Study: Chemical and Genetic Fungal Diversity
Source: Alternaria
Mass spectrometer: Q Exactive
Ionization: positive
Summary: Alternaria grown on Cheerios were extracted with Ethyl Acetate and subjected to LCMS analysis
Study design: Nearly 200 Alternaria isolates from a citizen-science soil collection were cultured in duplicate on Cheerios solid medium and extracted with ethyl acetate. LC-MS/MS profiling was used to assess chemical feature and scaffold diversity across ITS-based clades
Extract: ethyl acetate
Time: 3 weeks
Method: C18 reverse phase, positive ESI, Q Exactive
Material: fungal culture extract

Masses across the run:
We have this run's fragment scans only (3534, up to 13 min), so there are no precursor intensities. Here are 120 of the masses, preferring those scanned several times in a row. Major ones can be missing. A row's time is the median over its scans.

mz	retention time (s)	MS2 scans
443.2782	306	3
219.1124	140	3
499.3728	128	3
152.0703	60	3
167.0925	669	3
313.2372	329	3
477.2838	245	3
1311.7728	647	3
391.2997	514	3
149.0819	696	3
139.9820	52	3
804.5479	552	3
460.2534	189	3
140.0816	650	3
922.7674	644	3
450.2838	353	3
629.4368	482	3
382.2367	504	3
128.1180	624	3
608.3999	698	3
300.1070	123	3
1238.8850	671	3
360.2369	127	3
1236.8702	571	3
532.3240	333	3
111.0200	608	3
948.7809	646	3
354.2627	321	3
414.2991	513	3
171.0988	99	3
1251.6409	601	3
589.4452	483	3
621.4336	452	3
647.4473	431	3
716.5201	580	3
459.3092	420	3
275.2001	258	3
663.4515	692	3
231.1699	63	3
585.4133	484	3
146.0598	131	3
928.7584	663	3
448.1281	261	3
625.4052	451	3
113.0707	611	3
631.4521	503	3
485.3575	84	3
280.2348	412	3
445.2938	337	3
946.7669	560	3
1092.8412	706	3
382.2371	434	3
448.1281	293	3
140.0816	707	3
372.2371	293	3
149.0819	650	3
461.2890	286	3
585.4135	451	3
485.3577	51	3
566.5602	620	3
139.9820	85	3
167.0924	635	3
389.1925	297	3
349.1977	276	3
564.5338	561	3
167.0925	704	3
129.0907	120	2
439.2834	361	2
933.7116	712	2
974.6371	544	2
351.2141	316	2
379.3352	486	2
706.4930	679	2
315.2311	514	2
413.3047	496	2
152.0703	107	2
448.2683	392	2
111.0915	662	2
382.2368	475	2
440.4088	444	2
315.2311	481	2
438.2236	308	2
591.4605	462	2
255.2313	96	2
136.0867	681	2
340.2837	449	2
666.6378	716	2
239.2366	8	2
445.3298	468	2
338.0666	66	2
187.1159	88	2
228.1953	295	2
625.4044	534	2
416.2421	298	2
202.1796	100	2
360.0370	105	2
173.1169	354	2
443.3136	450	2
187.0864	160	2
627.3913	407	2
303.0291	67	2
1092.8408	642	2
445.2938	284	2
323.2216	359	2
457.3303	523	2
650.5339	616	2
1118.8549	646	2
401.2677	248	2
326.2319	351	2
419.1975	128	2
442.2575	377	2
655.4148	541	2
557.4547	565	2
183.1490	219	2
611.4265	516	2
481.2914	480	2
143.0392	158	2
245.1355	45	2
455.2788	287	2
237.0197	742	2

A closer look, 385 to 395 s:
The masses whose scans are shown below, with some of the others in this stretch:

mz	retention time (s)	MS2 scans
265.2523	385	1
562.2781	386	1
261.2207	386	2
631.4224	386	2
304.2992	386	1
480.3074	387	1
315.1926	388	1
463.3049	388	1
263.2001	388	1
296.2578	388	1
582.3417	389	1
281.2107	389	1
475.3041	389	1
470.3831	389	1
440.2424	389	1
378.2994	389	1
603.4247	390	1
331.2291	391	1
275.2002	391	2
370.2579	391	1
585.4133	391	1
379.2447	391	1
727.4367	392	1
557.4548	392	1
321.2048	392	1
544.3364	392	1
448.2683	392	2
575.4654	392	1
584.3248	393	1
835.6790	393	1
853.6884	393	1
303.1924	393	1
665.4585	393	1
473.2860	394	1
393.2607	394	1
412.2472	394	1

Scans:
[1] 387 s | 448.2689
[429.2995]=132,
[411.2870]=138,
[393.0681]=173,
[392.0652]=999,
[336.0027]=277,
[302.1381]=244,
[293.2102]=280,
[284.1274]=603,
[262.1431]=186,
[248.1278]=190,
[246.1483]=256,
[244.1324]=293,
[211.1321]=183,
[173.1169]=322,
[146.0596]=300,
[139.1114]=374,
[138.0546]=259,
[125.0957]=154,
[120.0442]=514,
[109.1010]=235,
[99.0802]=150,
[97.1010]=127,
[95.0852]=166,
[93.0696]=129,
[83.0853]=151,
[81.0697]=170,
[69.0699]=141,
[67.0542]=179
Ion formula probably C25H38NO6+. This scan alone may not settle the call.
Peaks:
67.0542 = C5H7+
69.0699 = C5H9+
81.0697 = C6H9+
83.0853 = C6H11+
93.0696 = C7H9+
95.0852 = C7H11+
97.1010 = C7H13+
99.0802 = C6H11O+
109.1010 = C8H13+
120.0442 = C7H6NO+
125.0957 = C8H13O+
138.0546 = C7H8NO2+
139.1114 = C9H15O+
146.0596 = C9H8NO+
173.1169 = C9H17O3+
211.1321 = C12H19O3+
244.1324 = C15H18NO2+
246.1483 = C15H20NO2+
248.1278 = C14H18NO3+
262.1431 = C15H20NO3+
293.2102 = C18H29O3+
302.1381 = C17H20NO4+

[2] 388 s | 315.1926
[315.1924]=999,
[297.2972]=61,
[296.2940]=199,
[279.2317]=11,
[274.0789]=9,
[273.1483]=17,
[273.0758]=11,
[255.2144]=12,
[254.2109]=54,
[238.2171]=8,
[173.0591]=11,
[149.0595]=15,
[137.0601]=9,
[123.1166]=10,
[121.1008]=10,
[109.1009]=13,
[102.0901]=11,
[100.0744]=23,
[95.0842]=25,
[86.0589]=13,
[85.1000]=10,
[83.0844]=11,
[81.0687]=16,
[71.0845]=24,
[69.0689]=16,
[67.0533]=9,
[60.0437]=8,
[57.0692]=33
Ion formula probably C18H28NaO3+. This scan alone may not settle the call.

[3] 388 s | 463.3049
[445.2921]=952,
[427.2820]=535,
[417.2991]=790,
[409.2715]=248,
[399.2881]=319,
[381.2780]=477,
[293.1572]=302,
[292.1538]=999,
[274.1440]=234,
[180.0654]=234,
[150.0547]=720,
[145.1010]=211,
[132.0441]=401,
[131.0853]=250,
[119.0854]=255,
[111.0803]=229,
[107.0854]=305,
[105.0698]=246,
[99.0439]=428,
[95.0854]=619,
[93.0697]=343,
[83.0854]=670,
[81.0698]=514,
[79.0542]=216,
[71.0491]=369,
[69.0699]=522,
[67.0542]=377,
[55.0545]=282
The ion is C27H43O6+.
Peaks:
55.0545 = C4H7+
67.0542 = C5H7+
69.0699 = C5H9+
71.0491 = C4H7O+
79.0542 = C6H7+
81.0698 = C6H9+
83.0854 = C6H11+
93.0697 = C7H9+
95.0854 = C7H11+
99.0439 = C5H7O2+
105.0698 = C8H9+
107.0854 = C8H11+
111.0803 = C7H11O+
119.0854 = C9H11+
131.0853 = C10H11+
145.1010 = C11H13+
381.2780 = C26H37O2+
399.2881 = C26H39O3+ loss of CH2O2 + H2O
417.2991 = C26H41O4+ loss of CH2O2

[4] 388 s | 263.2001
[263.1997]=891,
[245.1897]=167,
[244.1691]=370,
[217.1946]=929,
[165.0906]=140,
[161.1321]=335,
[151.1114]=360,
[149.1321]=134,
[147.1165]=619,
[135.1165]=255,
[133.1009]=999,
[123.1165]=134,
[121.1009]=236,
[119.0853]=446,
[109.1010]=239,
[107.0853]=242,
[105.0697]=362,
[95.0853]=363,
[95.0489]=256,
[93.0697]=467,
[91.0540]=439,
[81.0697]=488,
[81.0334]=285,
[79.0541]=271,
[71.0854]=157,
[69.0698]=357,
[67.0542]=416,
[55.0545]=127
The ion is C17H27O2+.
Peaks:
55.0545 = C4H7+
67.0542 = C5H7+
69.0698 = C5H9+
71.0854 = C5H11+
79.0541 = C6H7+
81.0334 = C5H5O+
81.0697 = C6H9+
91.0540 = C7H7+
93.0697 = C7H9+
95.0489 = C6H7O+
95.0853 = C7H11+
105.0697 = C8H9+
107.0853 = C8H11+
109.1010 = C8H13+
119.0853 = C9H11+
123.1165 = C9H15+
133.1009 = C10H13+
135.1165 = C10H15+
147.1165 = C11H15+
149.1321 = C11H17+
151.1114 = C10H15O+
161.1321 = C12H17+
165.0906 = C10H13O2+ loss of C7H14
217.1946 = C16H25+ loss of CH2O2
245.1897 = C17H25O+ loss of H2O
263.1997 = C17H27O2+ precursor

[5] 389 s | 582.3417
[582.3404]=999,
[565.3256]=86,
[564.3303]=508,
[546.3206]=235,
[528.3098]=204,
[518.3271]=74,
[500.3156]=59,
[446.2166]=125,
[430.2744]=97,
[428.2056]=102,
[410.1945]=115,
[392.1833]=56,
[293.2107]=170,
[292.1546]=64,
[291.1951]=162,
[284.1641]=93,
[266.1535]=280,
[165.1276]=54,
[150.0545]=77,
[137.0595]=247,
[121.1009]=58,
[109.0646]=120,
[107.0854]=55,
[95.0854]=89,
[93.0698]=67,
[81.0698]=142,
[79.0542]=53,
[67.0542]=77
Precursor ion composition C34H48NO7+; no structure assigned.
Peaks:
67.0542 = C5H7+
79.0542 = C6H7+
81.0698 = C6H9+
93.0698 = C7H9+
95.0854 = C7H11+
107.0854 = C8H11+
109.0646 = C7H9O+
137.0595 = C8H9O2+
150.0545 = C8H8NO2+
165.1276 = C11H17O+
266.1535 = C18H20NO+
284.1641 = C18H22NO2+
291.1951 = C18H27O3+
292.1546 = C16H22NO4+
293.2107 = C18H29O3+
392.1833 = C21H28O7+•
410.1945 = C24H28NO5+
428.2056 = C24H30NO6+
430.2744 = C29H36NO2+
446.2166 = C24H32NO7+
500.3156 = C33H42NO3+
518.3271 = C33H44NO4+ loss of CH2O2 + H2O
528.3098 = C34H42NO4+ loss of 3 H2O
546.3206 = C34H44NO5+ loss of 2 H2O
564.3303 = C34H46NO6+ loss of H2O
582.3404 = C34H48NO7+ precursor

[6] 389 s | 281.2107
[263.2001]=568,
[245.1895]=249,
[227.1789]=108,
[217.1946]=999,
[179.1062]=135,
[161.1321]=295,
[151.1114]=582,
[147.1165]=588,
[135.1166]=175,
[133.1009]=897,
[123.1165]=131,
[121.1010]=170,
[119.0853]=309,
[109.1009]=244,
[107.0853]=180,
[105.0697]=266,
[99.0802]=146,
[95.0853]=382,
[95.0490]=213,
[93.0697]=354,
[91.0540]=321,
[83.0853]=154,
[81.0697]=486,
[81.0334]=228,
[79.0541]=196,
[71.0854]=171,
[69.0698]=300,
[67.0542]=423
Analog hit: FA 18:2;O3 | [M+H-2H2O]+ | delta -12.0000 | -C. That gives C17H29O3+. The link is tentative.
Peaks:
67.0542 = C5H7+
69.0698 = C5H9+
71.0854 = C5H11+
79.0541 = C6H7+
81.0697 = C6H9+
83.0853 = C6H11+
91.0540 = C7H7+
93.0697 = C7H9+
95.0490 = C6H7O+
95.0853 = C7H11+
105.0697 = C8H9+
107.0853 = C8H11+
109.1009 = C8H13+
119.0853 = C9H11+
123.1165 = C9H15+
133.1009 = C10H13+
135.1166 = C10H15+
147.1165 = C11H15+
151.1114 = C10H15O+
161.1321 = C12H17+
217.1946 = C16H25+ loss of CH2O2 + H2O
227.1789 = C17H23+ loss of 3 H2O
245.1895 = C17H25O+ loss of 2 H2O
263.2001 = C17H27O2+ loss of H2O

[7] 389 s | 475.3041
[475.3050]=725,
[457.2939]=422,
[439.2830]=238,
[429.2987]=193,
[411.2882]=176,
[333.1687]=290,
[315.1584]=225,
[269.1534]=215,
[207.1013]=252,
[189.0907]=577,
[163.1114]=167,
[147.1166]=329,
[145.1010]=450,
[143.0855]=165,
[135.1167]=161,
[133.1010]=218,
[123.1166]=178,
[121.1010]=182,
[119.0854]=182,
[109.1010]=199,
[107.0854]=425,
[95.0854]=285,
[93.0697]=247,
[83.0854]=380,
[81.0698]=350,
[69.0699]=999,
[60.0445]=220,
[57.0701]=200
The ion is C28H43O6+.
Peaks:
57.0701 = C4H9+
69.0699 = C5H9+
81.0698 = C6H9+
83.0854 = C6H11+
93.0697 = C7H9+
95.0854 = C7H11+
107.0854 = C8H11+
109.1010 = C8H13+
119.0854 = C9H11+
123.1166 = C9H15+
133.1010 = C10H13+
135.1167 = C10H15+
143.0855 = C11H11+
145.1010 = C11H13+
147.1166 = C11H15+
163.1114 = C11H15O+
189.0907 = C12H13O2+
207.1013 = C12H15O3+
269.1534 = C18H21O2+
315.1584 = C19H23O4+
333.1687 = C19H25O5+
411.2882 = C27H39O3+ loss of CH2O2 + H2O
429.2987 = C27H41O4+ loss of CH2O2
439.2830 = C28H39O4+ loss of 2 H2O
457.2939 = C28H41O5+ loss of H2O
475.3050 = C28H43O6+ precursor

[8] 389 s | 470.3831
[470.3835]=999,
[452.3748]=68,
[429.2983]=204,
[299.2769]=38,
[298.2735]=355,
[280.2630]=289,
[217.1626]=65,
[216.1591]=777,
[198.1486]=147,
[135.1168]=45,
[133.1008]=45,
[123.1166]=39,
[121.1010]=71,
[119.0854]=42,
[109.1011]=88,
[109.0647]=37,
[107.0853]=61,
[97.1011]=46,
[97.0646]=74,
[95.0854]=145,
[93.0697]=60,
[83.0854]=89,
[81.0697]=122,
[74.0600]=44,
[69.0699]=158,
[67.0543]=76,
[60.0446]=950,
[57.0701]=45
Tentatively the lipid Cer 27:2;O4 (C27H51NO5, [M+H]+).
Peaks:
57.0701 = C4H9+
60.0446 = C2H6NO+
67.0543 = C5H7+
69.0699 = C5H9+
74.0600 = C3H8NO+
81.0697 = C6H9+
83.0854 = C6H11+
93.0697 = C7H9+
95.0854 = C7H11+
97.0646 = C6H9O+
97.1011 = C7H13+
107.0853 = C8H11+
109.1011 = C8H13+
119.0854 = C9H11+
123.1166 = C9H15+
133.1008 = C10H13+
135.1168 = C10H15+
198.1486 = C11H20NO2+
216.1591 = C11H22NO3+
280.2630 = C18H34NO+
298.2735 = C18H36NO2+
470.3835 = C27H52NO5+ precursor

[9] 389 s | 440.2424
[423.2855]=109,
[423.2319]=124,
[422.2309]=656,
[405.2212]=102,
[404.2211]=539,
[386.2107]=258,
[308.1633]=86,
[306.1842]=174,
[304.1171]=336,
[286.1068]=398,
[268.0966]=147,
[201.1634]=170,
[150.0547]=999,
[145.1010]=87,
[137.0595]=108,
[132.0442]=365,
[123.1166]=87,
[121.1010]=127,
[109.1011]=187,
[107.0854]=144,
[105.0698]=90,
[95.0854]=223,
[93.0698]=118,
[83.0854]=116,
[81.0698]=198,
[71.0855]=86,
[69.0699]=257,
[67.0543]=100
Ion formula probably C26H34NO5+. This ion alone may not settle the call.
Peaks:
67.0543 = C5H7+
69.0699 = C5H9+
71.0855 = C5H11+
81.0698 = C6H9+
83.0854 = C6H11+
93.0698 = C7H9+
95.0854 = C7H11+
105.0698 = C8H9+
107.0854 = C8H11+
109.1011 = C8H13+
123.1166 = C9H15+
132.0442 = C8H6NO+
137.0595 = C8H9O2+
145.1010 = C11H13+
150.0547 = C8H8NO2+
201.1634 = C15H21+
268.0966 = C16H14NO3+
286.1068 = C16H16NO4+
304.1171 = C16H18NO5+
306.1842 = C21H24NO+
308.1633 = C20H22NO2+
386.2107 = C26H28NO2+ loss of 3 H2O
404.2211 = C26H30NO3+ loss of 2 H2O
422.2309 = C26H32NO4+ loss of H2O

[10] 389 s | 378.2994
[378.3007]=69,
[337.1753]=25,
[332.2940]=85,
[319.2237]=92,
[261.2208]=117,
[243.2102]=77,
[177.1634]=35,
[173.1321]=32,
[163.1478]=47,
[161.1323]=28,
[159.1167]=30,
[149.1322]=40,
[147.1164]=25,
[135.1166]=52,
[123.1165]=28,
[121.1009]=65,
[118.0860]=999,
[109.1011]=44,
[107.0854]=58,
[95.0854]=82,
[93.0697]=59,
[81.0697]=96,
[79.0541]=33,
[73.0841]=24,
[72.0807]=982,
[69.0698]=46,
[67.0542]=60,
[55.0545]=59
The ion is C23H40NO3+. Likely class: Carboxylic acids and derivatives.
Peaks:
55.0545 = C4H7+
67.0542 = C5H7+
69.0698 = C5H9+
72.0807 = C4H10N+
81.0697 = C6H9+
93.0697 = C7H9+
95.0854 = C7H11+
107.0854 = C8H11+
109.1011 = C8H13+
118.0860 = C5H12NO2+
135.1166 = C10H15+
163.1478 = C12H19+
243.2102 = C18H27+
261.2208 = C18H29O+
332.2940 = C22H38NO+ loss of CH2O2
378.3007 = C23H40NO3+ precursor

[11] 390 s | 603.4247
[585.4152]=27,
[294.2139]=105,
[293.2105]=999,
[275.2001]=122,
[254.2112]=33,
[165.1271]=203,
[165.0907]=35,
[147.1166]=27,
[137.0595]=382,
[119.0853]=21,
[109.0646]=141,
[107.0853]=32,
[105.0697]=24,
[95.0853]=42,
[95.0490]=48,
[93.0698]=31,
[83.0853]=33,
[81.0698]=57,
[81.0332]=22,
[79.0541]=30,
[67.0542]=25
Ion formula probably C36H59O7+.
Peaks:
81.0698 = C6H9+
95.0490 = C6H7O+
95.0853 = C7H11+
109.0646 = C7H9O+
137.0595 = C8H9O2+
165.1271 = C11H17O+
275.2001 = C18H27O2+
293.2105 = C18H29O3+

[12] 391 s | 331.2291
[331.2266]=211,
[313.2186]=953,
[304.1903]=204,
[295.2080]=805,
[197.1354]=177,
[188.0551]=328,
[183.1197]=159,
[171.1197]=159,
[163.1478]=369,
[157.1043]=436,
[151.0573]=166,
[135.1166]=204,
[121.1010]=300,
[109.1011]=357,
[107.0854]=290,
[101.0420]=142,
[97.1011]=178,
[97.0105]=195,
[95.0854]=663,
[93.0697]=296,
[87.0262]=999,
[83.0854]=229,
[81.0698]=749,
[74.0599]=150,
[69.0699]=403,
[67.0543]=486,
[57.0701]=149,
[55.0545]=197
Mass differences fit H2O to 313.2186, 2 H2O to 295.2080. Small ions: 109.1011 C8H13+, 107.0854 C8H11+, 97.1011 C7H13+, 95.0854 C7H11+, 93.0697 C7H9+, 83.0854 C6H11+, 81.0698 C6H9+, 74.0599 C3H8NO+, 69.0699 C5H9+, 67.0543 C5H7+, 57.0701 C4H9+, 55.0545 C4H7+.

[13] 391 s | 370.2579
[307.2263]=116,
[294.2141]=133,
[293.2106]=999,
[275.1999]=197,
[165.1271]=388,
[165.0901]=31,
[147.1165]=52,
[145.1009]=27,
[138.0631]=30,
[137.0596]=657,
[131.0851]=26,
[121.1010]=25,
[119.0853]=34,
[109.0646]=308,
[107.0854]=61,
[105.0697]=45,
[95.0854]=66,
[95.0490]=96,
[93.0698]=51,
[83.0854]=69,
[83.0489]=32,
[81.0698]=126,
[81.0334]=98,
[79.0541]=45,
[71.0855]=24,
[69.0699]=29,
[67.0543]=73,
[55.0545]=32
C20H36NO5+; most likely C20H32O5 as [M+NH4]+. No structure assigned.
Peaks:
67.0543 = C5H7+
79.0541 = C6H7+
81.0334 = C5H5O+
81.0698 = C6H9+
83.0854 = C6H11+
93.0698 = C7H9+
95.0490 = C6H7O+
95.0854 = C7H11+
105.0697 = C8H9+
107.0854 = C8H11+
109.0646 = C7H9O+
137.0596 = C8H9O2+
147.1165 = C11H15+
165.1271 = C11H17O+
275.1999 = C18H27O2+
293.2106 = C18H29O3+ loss of C2H7NO2
307.2263 = C19H31O3+ loss of CH5NO2

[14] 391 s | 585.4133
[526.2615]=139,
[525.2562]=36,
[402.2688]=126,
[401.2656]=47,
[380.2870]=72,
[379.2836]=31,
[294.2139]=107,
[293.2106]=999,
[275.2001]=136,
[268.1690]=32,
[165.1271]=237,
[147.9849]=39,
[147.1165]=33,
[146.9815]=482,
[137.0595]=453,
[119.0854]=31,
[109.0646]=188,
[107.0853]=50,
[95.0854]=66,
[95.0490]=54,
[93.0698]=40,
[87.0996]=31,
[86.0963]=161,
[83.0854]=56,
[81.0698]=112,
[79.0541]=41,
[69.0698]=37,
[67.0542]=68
Possibly a dimer of the ion at 293.2106. Small ions: 165.1271 C11H17O+, 137.0595 C8H9O2+, 109.0646 C7H9O+, 107.0853 C8H11+, 95.0854 C7H11+, 95.0490 C6H7O+, 86.0963 C5H12N+, 83.0854 C6H11+, 81.0698 C6H9+, 67.0542 C5H7+. Often a marker: 86.0963 (leucine or isoleucine immonium); isomers are possible.

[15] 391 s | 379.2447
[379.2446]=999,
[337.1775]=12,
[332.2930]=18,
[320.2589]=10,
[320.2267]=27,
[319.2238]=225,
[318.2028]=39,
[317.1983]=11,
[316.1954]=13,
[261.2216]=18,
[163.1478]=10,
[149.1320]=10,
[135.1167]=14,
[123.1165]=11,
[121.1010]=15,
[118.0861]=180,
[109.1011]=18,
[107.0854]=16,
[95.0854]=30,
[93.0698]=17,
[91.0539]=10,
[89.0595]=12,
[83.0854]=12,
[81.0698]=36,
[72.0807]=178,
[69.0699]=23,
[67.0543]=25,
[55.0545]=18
The ion is C20H36NaO5+. This scan alone may not settle the call.

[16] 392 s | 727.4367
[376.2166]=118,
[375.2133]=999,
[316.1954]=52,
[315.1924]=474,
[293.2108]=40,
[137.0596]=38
Comes out with scan 13, and together they fit one molecule, C20H32O5, as [M+NH4]+ there and [2M+Na]+ here. Going by this scan only: Tentative formulas, best first: C35H68O13P+, score 0.30.

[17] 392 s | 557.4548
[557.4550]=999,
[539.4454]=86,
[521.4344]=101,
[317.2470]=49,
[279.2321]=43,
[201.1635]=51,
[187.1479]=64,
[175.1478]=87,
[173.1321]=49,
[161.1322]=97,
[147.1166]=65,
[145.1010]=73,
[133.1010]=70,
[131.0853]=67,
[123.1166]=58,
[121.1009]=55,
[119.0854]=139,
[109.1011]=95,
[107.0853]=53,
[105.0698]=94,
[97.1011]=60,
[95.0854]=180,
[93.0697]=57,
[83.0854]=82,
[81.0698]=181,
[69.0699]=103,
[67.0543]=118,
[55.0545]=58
The ion is C36H61O4+.
Peaks:
55.0545 = C4H7+
67.0543 = C5H7+
69.0699 = C5H9+
81.0698 = C6H9+
83.0854 = C6H11+
93.0697 = C7H9+
95.0854 = C7H11+
97.1011 = C7H13+
105.0698 = C8H9+
107.0853 = C8H11+
109.1011 = C8H13+
119.0854 = C9H11+
123.1166 = C9H15+
131.0853 = C10H11+
133.1010 = C10H13+
145.1010 = C11H13+
147.1166 = C11H15+
161.1322 = C12H17+
173.1321 = C13H17+
175.1478 = C13H19+
187.1479 = C14H19+
201.1635 = C15H21+
279.2321 = C18H31O2+
317.2470 = C21H33O2+
521.4344 = C36H57O2+ loss of 2 H2O
539.4454 = C36H59O3+ loss of H2O
557.4550 = C36H61O4+ precursor

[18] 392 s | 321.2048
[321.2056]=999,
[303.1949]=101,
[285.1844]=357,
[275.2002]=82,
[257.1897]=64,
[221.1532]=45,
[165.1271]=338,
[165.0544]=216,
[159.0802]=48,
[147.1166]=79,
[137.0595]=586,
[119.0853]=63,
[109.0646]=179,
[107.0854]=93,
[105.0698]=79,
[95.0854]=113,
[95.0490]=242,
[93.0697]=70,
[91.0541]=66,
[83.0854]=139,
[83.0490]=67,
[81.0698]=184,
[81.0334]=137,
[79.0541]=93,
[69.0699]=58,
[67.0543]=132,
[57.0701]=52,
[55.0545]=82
The ion is C19H29O4+.
Peaks:
55.0545 = C4H7+
57.0701 = C4H9+
67.0543 = C5H7+
69.0699 = C5H9+
79.0541 = C6H7+
81.0334 = C5H5O+
81.0698 = C6H9+
83.0490 = C5H7O+
83.0854 = C6H11+
91.0541 = C7H7+
93.0697 = C7H9+
95.0490 = C6H7O+
95.0854 = C7H11+
105.0698 = C8H9+
107.0854 = C8H11+
109.0646 = C7H9O+
119.0853 = C9H11+
137.0595 = C8H9O2+
147.1166 = C11H15+
159.0802 = C11H11O+
165.0544 = C9H9O3+
165.1271 = C11H17O+
221.1532 = C14H21O2+
257.1897 = C18H25O+ loss of CH2O2 + H2O
275.2002 = C18H27O2+ loss of CH2O2
285.1844 = C19H25O2+ loss of 2 H2O
303.1949 = C19H27O3+ loss of H2O
321.2056 = C19H29O4+ precursor

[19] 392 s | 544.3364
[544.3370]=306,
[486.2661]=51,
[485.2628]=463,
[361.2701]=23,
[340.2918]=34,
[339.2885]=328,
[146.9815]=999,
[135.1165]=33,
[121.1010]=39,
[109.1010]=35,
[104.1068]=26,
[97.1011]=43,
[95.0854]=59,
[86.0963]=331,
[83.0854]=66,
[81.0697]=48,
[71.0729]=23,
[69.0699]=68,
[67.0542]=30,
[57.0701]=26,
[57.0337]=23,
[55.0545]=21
[M+Na]+ of LPC 18:1, C26H52NO7P.
Peaks:
69.0699 = C5H9+
81.0697 = C6H9+
83.0854 = C6H11+
86.0963 = C5H12N+
95.0854 = C7H11+
97.1011 = C7H13+
146.9815 = C2H5NaO4P+
339.2885 = C21H39O3+
485.2628 = C23H43NaO7P+ loss of C3H9N
544.3370 = C26H52NNaO7P+ precursor

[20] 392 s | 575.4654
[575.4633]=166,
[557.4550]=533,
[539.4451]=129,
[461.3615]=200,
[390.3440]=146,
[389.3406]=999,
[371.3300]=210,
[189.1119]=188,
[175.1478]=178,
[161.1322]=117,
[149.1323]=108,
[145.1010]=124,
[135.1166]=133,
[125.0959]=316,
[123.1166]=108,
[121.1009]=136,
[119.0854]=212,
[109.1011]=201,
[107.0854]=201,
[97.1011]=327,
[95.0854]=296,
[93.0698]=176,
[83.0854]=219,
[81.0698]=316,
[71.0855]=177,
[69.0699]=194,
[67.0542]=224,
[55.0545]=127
Ion formula probably C36H63O5+. This ion alone may not settle the call.
Peaks:
55.0545 = C4H7+
67.0542 = C5H7+
69.0699 = C5H9+
71.0855 = C5H11+
81.0698 = C6H9+
83.0854 = C6H11+
93.0698 = C7H9+
95.0854 = C7H11+
97.1011 = C7H13+
107.0854 = C8H11+
109.1011 = C8H13+
119.0854 = C9H11+
123.1166 = C9H15+
125.0959 = C8H13O+
135.1166 = C10H15+
145.1010 = C11H13+
149.1323 = C11H17+
161.1322 = C12H17+
175.1478 = C13H19+
189.1119 = C9H17O4+
371.3300 = C26H43O+
389.3406 = C26H45O2+
461.3615 = C29H49O4+
539.4451 = C36H59O3+ loss of 2 H2O
557.4550 = C36H61O4+ loss of H2O
575.4633 = C36H63O5+ precursor

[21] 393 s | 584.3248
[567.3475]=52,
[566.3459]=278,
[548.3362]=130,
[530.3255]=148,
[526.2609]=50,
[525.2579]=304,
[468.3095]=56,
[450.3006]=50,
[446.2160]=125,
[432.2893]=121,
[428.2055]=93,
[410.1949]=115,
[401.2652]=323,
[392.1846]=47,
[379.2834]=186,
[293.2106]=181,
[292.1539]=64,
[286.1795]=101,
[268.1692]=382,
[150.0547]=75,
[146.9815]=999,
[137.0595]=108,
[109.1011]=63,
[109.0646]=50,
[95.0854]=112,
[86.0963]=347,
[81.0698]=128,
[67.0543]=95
Small ions: 137.0595 C8H9O2+, 109.1011 C8H13+, 95.0854 C7H11+, 86.0963 C5H12N+, 81.0698 C6H9+, 67.0543 C5H7+. Often a marker: 86.0963 (leucine or isoleucine immonium); isomers are possible.

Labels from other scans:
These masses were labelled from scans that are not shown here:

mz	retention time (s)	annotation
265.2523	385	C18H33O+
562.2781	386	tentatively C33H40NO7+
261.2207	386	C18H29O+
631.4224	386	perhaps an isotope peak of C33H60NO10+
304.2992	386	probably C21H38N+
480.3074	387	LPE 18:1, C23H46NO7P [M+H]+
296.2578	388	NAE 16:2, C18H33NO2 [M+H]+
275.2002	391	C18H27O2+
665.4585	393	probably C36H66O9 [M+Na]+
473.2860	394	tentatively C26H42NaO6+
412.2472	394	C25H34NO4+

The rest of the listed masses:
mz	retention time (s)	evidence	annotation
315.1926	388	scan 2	tentatively C18H28NaO3+
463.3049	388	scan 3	C27H43O6+
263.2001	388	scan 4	C17H27O2+
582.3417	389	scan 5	C34H48NO7+
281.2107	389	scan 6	C17H29O3+
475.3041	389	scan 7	C28H43O6+
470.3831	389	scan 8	tentatively Cer 27:2;O4, C27H51NO5 [M+H]+
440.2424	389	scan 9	tentatively C26H34NO5+
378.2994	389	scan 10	C23H40NO3+
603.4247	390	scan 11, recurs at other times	tentatively C36H59O7+ (perhaps background, or a peak's tail)
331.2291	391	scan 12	no label
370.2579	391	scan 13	probably C20H32O5 [M+NH4]+
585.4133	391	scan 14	no label
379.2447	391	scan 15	probably C20H36NaO5+
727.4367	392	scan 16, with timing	probably [2M+Na]+ of the molecule that gives 370.2579 (C20H32O5)
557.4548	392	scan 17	C36H61O4+
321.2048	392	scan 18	C19H29O4+
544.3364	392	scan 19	LPC 18:1, C26H52NO7P [M+Na]+
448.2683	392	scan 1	tentatively C25H38NO6+
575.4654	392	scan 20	tentatively C36H63O5+
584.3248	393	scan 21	no label
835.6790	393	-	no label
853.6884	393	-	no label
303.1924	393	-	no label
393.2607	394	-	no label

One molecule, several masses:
- At 391 s, 2 masses probably come from one molecule, C20H32O5: 370.2579 [M+NH4]+ and 727.4367 [2M+Na]+.